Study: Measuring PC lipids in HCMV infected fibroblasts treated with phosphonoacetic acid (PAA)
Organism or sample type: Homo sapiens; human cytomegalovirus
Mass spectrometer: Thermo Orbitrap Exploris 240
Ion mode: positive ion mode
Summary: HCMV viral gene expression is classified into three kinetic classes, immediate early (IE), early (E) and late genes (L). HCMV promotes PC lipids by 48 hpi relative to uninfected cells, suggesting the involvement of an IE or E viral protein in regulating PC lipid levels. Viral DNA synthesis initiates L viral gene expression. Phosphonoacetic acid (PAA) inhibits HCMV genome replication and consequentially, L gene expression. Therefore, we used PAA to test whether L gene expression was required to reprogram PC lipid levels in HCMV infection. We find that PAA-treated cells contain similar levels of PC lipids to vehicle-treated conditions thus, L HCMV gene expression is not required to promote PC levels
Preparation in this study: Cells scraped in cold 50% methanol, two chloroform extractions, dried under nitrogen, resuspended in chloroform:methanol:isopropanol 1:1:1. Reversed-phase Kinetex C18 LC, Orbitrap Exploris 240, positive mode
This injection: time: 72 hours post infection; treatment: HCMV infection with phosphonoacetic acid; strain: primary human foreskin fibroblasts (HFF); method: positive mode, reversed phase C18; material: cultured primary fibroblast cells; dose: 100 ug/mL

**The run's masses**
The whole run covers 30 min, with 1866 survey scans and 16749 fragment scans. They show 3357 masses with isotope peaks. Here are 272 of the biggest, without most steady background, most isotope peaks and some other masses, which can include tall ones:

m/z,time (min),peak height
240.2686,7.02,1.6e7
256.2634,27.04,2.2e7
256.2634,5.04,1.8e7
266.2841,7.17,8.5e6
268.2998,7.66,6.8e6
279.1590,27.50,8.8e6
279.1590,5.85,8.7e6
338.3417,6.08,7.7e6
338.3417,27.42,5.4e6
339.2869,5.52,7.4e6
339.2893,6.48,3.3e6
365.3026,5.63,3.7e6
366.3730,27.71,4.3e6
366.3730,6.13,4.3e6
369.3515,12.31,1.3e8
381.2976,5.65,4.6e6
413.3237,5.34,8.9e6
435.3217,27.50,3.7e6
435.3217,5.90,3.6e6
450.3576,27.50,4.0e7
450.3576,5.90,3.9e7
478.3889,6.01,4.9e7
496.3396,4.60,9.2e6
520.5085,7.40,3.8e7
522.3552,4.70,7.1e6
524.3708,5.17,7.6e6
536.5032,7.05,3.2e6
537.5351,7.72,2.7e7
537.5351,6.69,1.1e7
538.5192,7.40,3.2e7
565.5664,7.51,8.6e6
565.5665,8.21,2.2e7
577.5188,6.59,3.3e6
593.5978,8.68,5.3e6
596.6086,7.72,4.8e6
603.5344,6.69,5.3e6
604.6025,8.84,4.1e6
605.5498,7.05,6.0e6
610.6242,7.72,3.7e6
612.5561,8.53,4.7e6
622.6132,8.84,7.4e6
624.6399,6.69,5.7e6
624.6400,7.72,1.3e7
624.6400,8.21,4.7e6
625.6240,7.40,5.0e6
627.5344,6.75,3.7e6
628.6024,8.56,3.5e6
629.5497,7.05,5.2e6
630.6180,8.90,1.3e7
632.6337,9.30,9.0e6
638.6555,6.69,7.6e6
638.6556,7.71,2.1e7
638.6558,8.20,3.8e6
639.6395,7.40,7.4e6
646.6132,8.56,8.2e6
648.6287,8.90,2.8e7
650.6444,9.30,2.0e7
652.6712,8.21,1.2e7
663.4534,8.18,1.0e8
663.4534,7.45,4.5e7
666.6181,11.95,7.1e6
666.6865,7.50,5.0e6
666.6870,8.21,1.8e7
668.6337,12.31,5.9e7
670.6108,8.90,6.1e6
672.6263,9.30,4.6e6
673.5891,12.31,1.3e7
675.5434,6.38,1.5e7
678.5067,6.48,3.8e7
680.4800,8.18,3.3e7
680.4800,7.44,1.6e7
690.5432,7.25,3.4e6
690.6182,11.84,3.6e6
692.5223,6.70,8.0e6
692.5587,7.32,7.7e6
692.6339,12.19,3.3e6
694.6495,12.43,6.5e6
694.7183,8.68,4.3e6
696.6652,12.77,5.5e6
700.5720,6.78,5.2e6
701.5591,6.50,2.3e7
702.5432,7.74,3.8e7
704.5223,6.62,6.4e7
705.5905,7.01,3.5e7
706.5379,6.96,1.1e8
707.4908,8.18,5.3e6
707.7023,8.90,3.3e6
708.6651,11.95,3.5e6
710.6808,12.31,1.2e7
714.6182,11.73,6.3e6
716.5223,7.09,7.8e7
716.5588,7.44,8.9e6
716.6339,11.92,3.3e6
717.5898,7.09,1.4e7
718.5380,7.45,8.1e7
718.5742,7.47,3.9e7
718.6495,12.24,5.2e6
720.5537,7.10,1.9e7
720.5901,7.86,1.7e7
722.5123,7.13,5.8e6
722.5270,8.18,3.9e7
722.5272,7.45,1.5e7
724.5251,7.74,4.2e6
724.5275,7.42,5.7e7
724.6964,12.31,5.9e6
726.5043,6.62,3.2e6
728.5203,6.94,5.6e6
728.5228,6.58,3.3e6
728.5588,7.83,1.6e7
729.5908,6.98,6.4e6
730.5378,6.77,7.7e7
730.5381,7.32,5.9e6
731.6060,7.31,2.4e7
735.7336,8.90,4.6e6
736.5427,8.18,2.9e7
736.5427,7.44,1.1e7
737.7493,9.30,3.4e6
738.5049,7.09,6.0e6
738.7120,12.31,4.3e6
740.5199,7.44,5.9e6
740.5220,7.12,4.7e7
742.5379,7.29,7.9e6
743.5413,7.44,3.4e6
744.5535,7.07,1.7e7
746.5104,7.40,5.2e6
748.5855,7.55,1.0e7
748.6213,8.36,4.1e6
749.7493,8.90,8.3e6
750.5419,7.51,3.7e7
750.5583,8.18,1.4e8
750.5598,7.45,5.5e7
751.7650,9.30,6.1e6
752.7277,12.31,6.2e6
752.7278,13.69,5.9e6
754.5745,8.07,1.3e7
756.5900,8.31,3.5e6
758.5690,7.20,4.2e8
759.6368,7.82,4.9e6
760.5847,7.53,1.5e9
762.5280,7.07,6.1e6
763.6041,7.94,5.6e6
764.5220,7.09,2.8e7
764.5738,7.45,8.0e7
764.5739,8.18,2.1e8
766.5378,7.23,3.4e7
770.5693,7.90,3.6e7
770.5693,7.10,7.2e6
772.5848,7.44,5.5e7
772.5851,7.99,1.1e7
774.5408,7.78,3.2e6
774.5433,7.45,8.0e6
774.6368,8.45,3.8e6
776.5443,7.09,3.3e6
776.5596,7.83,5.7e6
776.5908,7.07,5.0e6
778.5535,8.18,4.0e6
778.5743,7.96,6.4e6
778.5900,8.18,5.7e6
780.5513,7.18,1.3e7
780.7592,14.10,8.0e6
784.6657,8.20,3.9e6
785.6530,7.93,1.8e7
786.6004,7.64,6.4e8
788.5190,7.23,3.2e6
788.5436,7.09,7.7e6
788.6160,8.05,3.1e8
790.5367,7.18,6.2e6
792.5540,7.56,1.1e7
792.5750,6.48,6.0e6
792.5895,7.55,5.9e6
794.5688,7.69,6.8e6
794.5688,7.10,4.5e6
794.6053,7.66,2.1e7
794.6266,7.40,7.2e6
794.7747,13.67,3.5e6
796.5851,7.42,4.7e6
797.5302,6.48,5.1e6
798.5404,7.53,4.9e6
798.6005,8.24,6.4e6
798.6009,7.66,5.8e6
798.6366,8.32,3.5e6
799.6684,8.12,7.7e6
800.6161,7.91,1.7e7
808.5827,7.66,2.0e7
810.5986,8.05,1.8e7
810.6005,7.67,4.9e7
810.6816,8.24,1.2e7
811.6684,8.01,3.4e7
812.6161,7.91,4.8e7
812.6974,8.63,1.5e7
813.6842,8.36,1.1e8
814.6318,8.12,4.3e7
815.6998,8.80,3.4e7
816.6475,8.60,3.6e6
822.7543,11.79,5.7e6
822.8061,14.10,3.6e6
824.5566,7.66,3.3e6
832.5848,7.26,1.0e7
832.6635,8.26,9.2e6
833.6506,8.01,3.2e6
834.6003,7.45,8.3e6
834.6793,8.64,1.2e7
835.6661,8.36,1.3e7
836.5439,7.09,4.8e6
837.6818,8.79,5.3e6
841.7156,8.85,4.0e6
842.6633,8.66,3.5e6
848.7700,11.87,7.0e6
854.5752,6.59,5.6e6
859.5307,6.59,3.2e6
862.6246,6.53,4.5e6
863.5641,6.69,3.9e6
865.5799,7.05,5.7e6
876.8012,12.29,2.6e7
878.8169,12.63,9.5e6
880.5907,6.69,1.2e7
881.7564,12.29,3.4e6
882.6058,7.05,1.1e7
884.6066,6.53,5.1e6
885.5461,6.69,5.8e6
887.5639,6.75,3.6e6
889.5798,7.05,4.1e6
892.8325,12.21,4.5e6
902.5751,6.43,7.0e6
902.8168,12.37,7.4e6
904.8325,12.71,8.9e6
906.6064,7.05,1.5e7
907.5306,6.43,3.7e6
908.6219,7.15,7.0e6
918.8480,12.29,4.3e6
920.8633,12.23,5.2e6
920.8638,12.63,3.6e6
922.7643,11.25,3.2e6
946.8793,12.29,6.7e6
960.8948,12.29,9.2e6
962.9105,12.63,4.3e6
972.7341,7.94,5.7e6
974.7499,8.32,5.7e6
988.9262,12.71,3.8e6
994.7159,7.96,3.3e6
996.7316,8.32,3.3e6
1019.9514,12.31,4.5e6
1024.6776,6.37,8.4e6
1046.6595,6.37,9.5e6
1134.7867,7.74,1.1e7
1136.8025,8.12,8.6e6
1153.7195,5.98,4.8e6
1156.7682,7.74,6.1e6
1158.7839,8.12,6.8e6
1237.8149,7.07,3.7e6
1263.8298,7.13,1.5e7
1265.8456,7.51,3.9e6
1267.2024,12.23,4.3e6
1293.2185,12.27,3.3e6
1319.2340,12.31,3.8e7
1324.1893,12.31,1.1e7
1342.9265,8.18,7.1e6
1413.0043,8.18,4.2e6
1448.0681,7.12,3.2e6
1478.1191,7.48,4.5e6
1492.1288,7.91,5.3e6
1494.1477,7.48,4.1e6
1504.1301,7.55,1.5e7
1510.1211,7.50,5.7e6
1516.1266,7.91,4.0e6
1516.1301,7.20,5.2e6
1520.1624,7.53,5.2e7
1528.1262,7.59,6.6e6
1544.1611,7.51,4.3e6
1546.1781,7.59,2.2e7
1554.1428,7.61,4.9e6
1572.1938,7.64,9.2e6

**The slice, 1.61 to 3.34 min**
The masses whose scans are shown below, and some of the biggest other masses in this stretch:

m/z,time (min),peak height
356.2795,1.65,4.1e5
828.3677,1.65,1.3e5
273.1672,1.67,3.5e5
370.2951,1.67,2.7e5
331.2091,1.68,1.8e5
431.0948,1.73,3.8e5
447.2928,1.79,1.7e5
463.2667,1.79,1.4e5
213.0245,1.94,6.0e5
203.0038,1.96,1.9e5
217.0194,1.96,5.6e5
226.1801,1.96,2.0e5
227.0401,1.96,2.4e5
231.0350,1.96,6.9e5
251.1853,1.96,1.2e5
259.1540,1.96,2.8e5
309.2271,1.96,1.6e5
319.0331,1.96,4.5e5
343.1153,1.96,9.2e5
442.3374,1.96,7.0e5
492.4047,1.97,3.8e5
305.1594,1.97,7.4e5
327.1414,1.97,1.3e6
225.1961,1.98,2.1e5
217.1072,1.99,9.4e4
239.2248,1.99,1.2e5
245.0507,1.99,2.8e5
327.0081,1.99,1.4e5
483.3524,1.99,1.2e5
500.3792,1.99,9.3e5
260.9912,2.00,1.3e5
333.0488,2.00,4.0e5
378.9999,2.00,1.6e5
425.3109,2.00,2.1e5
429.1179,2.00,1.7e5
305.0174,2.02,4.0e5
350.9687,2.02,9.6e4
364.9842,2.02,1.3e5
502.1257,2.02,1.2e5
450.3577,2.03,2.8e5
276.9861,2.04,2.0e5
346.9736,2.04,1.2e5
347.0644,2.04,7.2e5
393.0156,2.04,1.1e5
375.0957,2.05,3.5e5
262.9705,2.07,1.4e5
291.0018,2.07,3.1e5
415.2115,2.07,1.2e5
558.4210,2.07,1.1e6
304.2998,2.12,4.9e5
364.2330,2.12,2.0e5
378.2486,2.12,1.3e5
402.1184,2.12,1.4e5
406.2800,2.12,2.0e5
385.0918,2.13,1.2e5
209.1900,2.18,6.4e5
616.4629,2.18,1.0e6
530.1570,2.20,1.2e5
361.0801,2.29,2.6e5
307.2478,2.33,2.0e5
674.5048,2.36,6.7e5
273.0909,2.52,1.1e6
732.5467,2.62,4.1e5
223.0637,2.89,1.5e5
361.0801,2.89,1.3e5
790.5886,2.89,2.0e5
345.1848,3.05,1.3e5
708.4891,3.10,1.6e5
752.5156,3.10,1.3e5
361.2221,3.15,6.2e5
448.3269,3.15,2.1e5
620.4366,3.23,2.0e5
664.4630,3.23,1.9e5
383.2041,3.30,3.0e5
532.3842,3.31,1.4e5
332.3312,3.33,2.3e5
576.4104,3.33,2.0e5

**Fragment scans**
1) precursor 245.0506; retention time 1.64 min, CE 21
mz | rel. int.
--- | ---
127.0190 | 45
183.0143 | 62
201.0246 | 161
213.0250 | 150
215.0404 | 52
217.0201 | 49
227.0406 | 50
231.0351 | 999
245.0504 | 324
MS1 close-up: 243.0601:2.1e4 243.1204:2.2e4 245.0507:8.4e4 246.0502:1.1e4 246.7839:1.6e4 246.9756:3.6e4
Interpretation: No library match. Ranked ion formulas (unconfirmed): C10H14ClN2OS+ 0.35; C9H14N2O2PS+ 0.11. Neutral losses: CH4O to 213.0250.

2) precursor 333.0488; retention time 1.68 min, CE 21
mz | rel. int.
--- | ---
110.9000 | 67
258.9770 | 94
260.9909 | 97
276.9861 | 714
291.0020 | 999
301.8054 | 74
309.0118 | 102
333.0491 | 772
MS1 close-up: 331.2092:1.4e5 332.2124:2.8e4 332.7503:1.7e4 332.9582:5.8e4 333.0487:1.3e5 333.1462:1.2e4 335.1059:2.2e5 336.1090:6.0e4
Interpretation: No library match. Ranked ion formulas (unconfirmed): C17H18BrO2+ 0.25. Neutral losses: C3H6 to 291.0020, C4H8 to 276.9861.

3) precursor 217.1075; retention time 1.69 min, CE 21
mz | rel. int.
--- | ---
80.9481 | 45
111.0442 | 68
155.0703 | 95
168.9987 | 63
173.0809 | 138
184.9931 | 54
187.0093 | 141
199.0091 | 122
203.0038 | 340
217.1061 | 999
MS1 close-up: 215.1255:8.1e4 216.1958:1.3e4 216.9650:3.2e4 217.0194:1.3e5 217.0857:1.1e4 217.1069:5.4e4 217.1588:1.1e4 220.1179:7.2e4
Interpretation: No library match. Formula: undetermined. The spectrum may be mixed.

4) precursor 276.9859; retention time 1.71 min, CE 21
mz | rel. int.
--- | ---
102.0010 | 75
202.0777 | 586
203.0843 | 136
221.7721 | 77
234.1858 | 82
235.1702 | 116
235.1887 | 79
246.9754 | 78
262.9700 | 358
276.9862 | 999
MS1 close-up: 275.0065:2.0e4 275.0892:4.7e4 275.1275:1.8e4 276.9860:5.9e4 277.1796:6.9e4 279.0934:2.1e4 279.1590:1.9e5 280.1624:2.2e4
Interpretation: Likely inorganic or metal-containing ion. A better scan would help confirm this. The spectrum may be mixed.

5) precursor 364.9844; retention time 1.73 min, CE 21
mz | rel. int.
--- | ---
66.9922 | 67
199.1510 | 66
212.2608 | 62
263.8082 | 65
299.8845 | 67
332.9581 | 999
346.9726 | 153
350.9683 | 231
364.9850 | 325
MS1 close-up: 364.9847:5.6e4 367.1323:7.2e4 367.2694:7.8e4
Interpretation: Likely inorganic or metal-containing ion.

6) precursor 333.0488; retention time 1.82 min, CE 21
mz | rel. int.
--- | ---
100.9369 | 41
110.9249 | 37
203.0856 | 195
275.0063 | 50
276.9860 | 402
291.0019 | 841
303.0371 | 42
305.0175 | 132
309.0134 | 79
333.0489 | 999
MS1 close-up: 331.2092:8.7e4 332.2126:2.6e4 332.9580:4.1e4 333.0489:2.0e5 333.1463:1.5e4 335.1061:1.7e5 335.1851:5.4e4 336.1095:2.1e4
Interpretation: Likely metal adduct ion.

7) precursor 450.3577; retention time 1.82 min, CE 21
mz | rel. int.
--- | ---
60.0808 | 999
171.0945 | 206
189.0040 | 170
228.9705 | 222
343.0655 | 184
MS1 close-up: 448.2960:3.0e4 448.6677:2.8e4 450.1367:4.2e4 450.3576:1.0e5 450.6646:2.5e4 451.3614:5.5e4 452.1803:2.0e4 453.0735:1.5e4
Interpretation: Tentative composition C27H48NO4+.
Annotated peaks: 60.0808 = C3H10N+

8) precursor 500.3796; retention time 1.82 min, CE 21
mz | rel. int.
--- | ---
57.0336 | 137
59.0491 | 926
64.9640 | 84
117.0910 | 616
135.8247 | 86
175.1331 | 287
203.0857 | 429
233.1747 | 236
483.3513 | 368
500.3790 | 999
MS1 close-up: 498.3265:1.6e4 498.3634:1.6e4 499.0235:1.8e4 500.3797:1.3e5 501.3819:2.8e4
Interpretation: Likely PPG (8), CC(O)COC(C)COC(C)COC(C)COC(C)COC(C)COC(C)COC(C)CO (C24H50O9, [M+NH4]+). Likely class: Organooxygen compounds.
Annotated peaks: 500.3790 = precursor; 483.3513 = C24H51O9+ (NH3 lost); 233.1747 = C12H25O4+; 175.1331 = C9H19O3+; 117.0910 = C6H13O2+; 59.0491 = C3H7O+; 57.0336 = C3H5O+
Ranked candidates for C24H50O9 [M+NH4]+: PPG (8), CC(O)COC(C)COC(C)COC(C)COC(C)COC(C)COC(C)COC(C)CO: 0.86; other: 0.14

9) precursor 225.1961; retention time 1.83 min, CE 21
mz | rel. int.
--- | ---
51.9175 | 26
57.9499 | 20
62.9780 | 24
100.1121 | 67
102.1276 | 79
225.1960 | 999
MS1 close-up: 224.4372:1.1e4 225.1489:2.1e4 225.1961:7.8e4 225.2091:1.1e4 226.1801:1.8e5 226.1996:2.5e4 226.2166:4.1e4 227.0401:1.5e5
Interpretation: C13H25N2O+; most likely C13H24N2O as [M+H]+. No structure assigned.
Annotated peaks: 225.1960 = precursor; 102.1276 = C6H16N+; 100.1121 = C6H14N+
Ranked candidates for C13H24N2O [M+H]+: Dicyclohexylurea, O=C(NC1CCCCC1)NC1CCCCC1: 0.38; other: 0.62

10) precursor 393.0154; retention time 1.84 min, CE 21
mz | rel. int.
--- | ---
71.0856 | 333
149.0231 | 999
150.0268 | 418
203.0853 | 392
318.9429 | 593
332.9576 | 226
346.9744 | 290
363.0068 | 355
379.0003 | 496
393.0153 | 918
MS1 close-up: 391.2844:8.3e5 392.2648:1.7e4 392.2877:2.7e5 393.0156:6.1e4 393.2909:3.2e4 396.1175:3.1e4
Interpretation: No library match. Ranked ion formulas (unconfirmed): C16H11Cl2N4O4+ 0.09. Neutral losses: C2H6O to 346.9744.

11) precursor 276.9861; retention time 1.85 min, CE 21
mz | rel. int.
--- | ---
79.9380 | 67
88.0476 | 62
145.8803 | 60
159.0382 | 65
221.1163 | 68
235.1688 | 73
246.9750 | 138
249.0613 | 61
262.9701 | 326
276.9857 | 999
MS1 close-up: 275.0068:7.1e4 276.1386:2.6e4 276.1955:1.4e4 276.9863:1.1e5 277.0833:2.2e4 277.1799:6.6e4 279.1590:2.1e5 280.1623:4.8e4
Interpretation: Likely inorganic or metal-containing ion. A better scan would help confirm this.

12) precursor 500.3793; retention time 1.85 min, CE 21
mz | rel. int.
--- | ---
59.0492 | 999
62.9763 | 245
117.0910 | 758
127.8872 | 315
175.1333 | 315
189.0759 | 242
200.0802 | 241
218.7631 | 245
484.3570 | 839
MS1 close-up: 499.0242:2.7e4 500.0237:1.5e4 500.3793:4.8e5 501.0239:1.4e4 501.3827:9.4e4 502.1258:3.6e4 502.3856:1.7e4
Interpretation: [M+NH4]+ of C24H50O9; best candidate, uncertain: PPG (8), CC(O)COC(C)COC(C)COC(C)COC(C)COC(C)COC(C)COC(C)CO.
Annotated peaks: 189.0759 = C8H13O5+; 175.1333 = C9H19O3+; 117.0910 = C6H13O2+; 59.0492 = C3H7O+
Ranked candidates for C24H50O9 [M+NH4]+: PPG (8), CC(O)COC(C)COC(C)COC(C)COC(C)COC(C)COC(C)COC(C)CO: 0.57; other: 0.43

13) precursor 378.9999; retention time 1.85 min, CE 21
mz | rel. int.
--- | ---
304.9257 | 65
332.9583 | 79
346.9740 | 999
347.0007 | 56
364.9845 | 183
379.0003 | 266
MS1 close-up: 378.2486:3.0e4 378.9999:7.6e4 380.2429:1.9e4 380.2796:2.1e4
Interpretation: Likely inorganic or metal-containing ion.

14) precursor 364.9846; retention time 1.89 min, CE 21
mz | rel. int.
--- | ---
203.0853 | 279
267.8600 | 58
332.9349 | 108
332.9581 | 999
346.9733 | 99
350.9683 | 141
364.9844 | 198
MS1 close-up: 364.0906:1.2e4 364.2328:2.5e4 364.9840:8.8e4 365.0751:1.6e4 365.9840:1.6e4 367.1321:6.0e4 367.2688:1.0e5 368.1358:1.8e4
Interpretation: Likely inorganic or metal-containing ion.

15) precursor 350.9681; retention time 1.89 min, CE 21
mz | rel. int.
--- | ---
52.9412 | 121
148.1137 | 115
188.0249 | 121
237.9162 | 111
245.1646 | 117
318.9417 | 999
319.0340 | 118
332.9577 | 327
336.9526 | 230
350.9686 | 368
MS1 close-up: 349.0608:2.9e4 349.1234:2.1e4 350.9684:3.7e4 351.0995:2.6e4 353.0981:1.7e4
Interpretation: Likely inorganic or metal-containing ion.

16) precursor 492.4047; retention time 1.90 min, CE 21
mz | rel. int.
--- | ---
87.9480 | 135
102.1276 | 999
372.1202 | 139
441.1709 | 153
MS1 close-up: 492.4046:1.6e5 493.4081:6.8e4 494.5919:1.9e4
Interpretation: Tentative composition C30H54NO4+.
Annotated peaks: 102.1276 = C6H16N+

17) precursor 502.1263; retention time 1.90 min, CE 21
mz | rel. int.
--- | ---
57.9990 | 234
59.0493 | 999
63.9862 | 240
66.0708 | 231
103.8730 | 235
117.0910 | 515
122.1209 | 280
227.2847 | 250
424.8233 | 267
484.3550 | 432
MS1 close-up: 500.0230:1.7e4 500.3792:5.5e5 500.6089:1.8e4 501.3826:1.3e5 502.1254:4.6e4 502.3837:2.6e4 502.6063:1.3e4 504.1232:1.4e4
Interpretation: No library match. Formula: undetermined.

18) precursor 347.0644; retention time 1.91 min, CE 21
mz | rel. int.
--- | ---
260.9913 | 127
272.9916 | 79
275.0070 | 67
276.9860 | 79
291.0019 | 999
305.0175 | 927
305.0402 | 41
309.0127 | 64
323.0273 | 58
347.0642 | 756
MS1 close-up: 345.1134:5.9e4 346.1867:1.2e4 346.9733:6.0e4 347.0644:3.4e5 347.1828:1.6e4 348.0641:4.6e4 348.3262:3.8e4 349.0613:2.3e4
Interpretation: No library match. Ranked ion formulas (unconfirmed): C18H20BrO2+ 0.45. Neutral losses: C3H6 to 305.0175, C4H8 to 291.0019.

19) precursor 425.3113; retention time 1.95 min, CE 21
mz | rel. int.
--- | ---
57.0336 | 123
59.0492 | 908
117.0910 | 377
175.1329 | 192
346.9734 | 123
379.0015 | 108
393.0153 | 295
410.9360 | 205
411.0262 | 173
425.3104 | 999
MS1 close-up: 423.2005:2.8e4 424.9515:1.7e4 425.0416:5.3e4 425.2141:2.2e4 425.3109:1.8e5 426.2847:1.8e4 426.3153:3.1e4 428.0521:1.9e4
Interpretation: Likely PPG (7), CC(O)COC(C)COC(C)COC(C)COC(C)COC(C)COC(C)CO (C21H44O8, [M+H]+). Likely class: Organooxygen compounds.
Annotated peaks: 425.3104 = precursor; 175.1329 = C9H19O3+; 117.0910 = C6H13O2+; 59.0492 = C3H7O+; 57.0336 = C3H5O+
Ranked candidates for C21H44O8 [M+H]+: PPG (7), CC(O)COC(C)COC(C)COC(C)COC(C)COC(C)COC(C)CO: 0.72; other: 0.28

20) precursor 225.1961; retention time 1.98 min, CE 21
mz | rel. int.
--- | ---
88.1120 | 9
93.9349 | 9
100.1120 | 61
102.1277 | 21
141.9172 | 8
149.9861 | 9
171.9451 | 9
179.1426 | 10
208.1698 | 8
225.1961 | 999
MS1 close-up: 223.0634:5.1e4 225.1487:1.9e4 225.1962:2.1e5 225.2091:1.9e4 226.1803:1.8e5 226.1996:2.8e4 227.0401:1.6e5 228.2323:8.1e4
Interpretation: The ion is C13H25N2O+.
Annotated peaks: 225.1961 = precursor; 208.1698 = C13H22NO+ (NH3 lost); 179.1426 = C12H19O+ (CH6N2 lost); 102.1277 = C6H16N+; 100.1120 = C6H14N+; 88.1120 = C5H14N+
Ranked candidates for C13H24N2O [M+H]+: Dicyclohexylurea, O=C(NC1CCCCC1)NC1CCCCC1: 0.39; other: 0.61

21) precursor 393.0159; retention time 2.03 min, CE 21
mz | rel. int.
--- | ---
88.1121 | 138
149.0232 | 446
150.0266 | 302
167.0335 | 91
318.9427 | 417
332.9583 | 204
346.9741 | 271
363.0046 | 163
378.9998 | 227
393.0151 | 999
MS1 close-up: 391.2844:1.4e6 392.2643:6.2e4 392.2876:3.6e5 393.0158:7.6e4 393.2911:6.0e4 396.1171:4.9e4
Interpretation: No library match. Formula: undetermined. Neutral losses: CH2O to 363.0046, C2H6O to 346.9741.

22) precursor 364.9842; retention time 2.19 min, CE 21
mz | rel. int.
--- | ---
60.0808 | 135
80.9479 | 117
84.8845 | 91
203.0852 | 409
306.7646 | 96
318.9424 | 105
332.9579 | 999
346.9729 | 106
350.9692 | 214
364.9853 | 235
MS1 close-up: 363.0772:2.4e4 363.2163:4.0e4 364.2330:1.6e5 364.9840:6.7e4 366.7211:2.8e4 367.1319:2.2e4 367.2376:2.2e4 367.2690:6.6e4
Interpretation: Likely inorganic or metal-containing ion.

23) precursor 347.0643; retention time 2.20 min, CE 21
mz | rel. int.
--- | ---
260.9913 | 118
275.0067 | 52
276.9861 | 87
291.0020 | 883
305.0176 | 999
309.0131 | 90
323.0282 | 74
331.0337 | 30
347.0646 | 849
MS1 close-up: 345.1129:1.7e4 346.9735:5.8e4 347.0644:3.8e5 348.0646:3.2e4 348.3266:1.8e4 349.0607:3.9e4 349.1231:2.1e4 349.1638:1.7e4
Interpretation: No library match. Ranked ion formulas (unconfirmed): C10H19O11S+ 0.36; C12H16N2O8P+ 0.17. Neutral losses: C3H6 to 305.0176, C4H8 to 291.0020.

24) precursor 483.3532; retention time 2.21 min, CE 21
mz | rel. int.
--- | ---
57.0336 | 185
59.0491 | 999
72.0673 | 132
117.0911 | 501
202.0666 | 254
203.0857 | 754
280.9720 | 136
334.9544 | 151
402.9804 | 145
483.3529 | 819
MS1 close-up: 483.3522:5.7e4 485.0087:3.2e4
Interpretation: This mass peaks at the same time as that of scan 8, and the two masses fit one molecule, C24H50O9, as [M+NH4]+ there and [M+H]+ here. Likely PPG (8), CC(O)COC(C)COC(C)COC(C)COC(C)COC(C)COC(C)COC(C)CO (C24H50O9, [M+H]+).

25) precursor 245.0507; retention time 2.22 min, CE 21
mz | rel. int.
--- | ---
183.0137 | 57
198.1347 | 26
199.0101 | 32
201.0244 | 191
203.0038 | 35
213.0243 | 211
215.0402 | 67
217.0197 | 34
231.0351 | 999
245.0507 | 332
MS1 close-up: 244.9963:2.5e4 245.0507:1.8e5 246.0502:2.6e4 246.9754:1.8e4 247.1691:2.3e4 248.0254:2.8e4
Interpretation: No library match. Ranked ion formulas (unconfirmed): C10H14ClN2OS+ 0.55; C9H14N2O2PS+ 0.17. The first would be C10H13ClN2OS as [M+H]+. Under C10H14ClN2OS+: assigned product ions: 231.0351 C9H12ClN2OS+, 215.0402 C9H12ClN2S+, 213.0243 C9H10ClN2S+, 201.0244 C8H10ClN2S+. Neutral losses: CH4O to 213.0243.

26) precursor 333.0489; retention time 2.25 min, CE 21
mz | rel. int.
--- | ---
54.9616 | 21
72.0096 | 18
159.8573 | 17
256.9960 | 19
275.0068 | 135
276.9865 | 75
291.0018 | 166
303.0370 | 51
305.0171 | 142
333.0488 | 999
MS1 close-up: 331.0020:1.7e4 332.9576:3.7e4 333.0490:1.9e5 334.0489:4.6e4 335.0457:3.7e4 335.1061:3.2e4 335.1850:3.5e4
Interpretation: Likely metal adduct ion.

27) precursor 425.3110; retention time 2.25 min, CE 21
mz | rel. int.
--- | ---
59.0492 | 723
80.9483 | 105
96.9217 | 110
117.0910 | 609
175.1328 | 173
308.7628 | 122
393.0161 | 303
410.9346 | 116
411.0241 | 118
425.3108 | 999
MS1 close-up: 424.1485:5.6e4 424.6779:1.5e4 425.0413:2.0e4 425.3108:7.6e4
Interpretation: Likely PPG (7), CC(O)COC(C)COC(C)COC(C)COC(C)COC(C)COC(C)CO (C21H44O8, [M+H]+). Likely class: Organooxygen compounds.
Annotated peaks: 425.3108 = precursor; 175.1328 = C9H19O3+; 117.0910 = C6H13O2+; 59.0492 = C3H7O+
Ranked candidates for C21H44O8 [M+H]+: PPG (7), CC(O)COC(C)COC(C)COC(C)COC(C)COC(C)COC(C)CO: 0.77; CC(O)COCC(C)OCC(C)OCC(C)OCC(C)OCC(C)OCC(C)O: 0.05; other: 0.18

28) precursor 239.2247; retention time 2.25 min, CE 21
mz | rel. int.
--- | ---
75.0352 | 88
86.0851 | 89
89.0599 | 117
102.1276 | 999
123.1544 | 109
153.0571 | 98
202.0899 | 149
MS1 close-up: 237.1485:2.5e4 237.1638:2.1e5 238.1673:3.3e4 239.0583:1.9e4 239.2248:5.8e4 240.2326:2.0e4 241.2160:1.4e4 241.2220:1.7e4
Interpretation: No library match. Formula: undetermined.

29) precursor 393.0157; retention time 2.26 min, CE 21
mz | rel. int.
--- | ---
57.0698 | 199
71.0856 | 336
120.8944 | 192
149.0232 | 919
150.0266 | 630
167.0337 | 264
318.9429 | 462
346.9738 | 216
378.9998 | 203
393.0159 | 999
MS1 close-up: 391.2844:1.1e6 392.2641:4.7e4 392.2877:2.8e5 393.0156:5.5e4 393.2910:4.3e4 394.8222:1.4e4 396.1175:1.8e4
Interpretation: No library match. Formula: undetermined. Neutral losses: C2H6O to 346.9738.

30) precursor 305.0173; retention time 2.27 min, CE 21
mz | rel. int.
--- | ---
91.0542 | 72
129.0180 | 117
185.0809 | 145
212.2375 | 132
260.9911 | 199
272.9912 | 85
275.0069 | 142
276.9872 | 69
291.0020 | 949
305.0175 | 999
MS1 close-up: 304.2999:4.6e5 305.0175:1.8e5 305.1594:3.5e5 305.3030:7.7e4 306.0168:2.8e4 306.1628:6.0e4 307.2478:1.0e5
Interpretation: Likely metal adduct ion. A better scan would help confirm this. The spectrum may be mixed.

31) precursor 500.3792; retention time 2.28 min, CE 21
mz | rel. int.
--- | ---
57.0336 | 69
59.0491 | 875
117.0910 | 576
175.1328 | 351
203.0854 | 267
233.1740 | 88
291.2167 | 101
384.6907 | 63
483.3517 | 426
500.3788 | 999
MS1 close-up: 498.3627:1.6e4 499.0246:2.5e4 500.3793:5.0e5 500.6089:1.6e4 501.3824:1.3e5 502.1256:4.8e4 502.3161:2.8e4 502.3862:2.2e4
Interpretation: [M+NH4]+ of C24H50O9; best candidate, uncertain: PPG (8), CC(O)COC(C)COC(C)COC(C)COC(C)COC(C)COC(C)COC(C)CO. Likely class: Organooxygen compounds.
Annotated peaks: 500.3788 = precursor; 483.3517 = C24H51O9+ (NH3 lost); 233.1740 = C12H25O4+; 175.1328 = C9H19O3+; 117.0910 = C6H13O2+; 59.0491 = C3H7O+; 57.0336 = C3H5O+
Ranked candidates for C24H50O9 [M+NH4]+: PPG (8), CC(O)COC(C)COC(C)COC(C)COC(C)COC(C)COC(C)COC(C)CO: 0.68; CC(O)COC(C)COC(C)COC(C)COCC(C)OCC(C)OCC(C)OCC(C)O: 0.06; other: 0.26

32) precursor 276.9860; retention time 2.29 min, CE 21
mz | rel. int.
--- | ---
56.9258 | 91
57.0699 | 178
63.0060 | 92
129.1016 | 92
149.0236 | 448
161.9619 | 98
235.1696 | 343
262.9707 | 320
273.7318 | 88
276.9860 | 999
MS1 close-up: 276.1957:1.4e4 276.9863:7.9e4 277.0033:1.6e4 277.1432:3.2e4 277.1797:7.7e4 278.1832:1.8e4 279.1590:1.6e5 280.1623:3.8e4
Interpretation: Likely inorganic or metal-containing ion. A better scan would help confirm this. The spectrum may be mixed.

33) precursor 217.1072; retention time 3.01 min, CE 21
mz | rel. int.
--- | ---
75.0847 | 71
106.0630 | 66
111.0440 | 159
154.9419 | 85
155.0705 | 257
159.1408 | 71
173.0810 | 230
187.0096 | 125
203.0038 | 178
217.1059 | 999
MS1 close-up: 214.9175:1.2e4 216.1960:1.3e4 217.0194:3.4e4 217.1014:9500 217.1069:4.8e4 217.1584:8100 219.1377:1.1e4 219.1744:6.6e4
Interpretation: Tentative composition C10H17O5+. The call may need more than this one scan. The spectrum may be mixed.
Annotated peaks: 217.1059 = precursor; 173.0810 = C8H13O4+ (C2H4O lost); 155.0705 = C8H11O3+ (C2H6O2 lost); 111.0440 = C6H7O2+
Ranked candidates: bis(2-hydroxyethyl) hexanedioate, O=C(CCCCC(=O)OCCO)OCCO as [M+H-H2O]+: 0.10; Lactone G (AA-DEG), O=C1CCCCC(=O)OCCOCCO1 as [M+H]+: 0.10; 6-[2-(2-hydroxyethoxy)ethoxy]-6-oxohexanoic acid, O=C(O)CCCCC(=O)OCCOCCO as [M+H-H2O]+: 0.07; other: 0.73

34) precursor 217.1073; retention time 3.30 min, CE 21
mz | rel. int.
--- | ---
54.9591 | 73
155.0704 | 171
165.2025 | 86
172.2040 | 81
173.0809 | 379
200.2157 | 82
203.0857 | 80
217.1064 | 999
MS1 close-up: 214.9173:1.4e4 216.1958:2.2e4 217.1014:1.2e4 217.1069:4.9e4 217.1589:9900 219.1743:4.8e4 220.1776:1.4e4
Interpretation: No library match. Ranked ion formulas (unconfirmed): C10H17O5+ 0.30.

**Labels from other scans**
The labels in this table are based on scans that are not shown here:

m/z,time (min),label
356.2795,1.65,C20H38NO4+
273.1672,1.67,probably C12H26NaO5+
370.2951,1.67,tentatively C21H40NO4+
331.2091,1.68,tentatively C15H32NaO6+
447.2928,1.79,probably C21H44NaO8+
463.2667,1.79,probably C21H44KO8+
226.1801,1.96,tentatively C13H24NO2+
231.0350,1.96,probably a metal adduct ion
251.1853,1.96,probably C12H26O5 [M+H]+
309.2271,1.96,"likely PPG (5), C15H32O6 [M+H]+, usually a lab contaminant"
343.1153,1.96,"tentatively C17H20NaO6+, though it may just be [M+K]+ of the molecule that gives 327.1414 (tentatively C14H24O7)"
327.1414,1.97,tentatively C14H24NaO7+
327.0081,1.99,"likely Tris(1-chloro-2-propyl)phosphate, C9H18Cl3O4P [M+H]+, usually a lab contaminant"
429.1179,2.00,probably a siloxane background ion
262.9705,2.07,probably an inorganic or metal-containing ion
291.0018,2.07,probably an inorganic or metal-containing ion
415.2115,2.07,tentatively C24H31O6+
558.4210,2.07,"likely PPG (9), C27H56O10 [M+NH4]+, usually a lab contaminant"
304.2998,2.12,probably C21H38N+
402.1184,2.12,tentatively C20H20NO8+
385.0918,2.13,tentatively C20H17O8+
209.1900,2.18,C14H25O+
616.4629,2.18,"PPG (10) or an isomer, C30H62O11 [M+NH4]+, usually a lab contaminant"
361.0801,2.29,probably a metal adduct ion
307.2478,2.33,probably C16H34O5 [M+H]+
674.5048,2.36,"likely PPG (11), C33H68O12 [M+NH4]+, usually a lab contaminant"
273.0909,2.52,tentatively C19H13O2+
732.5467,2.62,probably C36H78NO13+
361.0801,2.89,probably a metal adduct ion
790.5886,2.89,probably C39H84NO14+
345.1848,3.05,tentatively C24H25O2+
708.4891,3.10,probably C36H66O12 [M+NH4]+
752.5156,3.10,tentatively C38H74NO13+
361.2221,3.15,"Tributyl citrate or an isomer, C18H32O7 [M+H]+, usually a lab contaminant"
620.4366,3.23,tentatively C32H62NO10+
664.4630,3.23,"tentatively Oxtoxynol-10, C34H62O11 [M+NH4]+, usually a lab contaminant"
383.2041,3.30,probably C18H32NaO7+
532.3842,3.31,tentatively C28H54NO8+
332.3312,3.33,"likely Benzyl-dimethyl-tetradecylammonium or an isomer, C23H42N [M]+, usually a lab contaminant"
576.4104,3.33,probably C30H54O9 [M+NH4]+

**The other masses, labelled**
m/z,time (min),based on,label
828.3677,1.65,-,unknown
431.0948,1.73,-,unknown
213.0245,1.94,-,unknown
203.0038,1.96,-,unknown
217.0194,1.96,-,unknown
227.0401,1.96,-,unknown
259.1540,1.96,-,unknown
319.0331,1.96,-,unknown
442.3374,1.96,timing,"probably [M+NH4]+ of the molecule that gives 425.3109 (likely PPG (7)), usually a lab contaminant"
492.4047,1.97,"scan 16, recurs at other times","tentatively C30H54NO4+ (perhaps background, or a peak's tail)"
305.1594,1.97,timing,probably [M+H]+ of the molecule that gives 327.1414 (tentatively C14H24O7)
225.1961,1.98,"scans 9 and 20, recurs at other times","probably C13H24N2O [M+H]+ (perhaps background, or a peak's tail)"
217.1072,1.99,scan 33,tentatively C10H17O5+ (the spectrum may be mixed)
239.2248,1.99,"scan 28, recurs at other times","unknown (perhaps background, or a peak's tail)"
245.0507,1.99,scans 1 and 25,unknown
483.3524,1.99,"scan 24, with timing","probably [M+H]+ of the molecule that gives 500.3792 (likely PPG (8)), usually a lab contaminant"
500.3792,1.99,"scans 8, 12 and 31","likely PPG (8), C24H50O9 [M+NH4]+, usually a lab contaminant"
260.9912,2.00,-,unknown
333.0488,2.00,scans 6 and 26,probably a metal adduct ion
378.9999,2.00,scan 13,probably an inorganic or metal-containing ion
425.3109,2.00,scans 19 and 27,"likely PPG (7), C21H44O8 [M+H]+, usually a lab contaminant"
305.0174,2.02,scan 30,probably a metal adduct ion
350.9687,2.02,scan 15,probably an inorganic or metal-containing ion
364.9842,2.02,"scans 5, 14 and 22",probably an inorganic or metal-containing ion
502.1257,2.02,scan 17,unknown
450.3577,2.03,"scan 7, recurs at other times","tentatively C27H48NO4+ (perhaps background, or a peak's tail)"
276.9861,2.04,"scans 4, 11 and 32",probably an inorganic or metal-containing ion
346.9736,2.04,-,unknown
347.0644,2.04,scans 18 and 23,unknown
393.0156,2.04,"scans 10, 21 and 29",unknown
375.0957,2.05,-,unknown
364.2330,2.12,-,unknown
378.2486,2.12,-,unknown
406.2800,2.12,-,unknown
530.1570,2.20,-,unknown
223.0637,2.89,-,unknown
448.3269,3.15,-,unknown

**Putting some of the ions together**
- At 1.97 min, 2 masses probably come from one molecule, C14H24O7: 327.1414 [M+Na]+ and 305.1594 [M+H]+.
- At 1.99 min, 2 masses probably come from one molecule, likely PPG (8) (C24H50O9), usually a lab contaminant: 500.3792 [M+NH4]+ and 483.3524 [M+H]+.
- At 2.00 min, 2 masses probably come from one molecule, likely PPG (7) (C21H44O8), usually a lab contaminant: 425.3109 [M+H]+ and 442.3374 [M+NH4]+.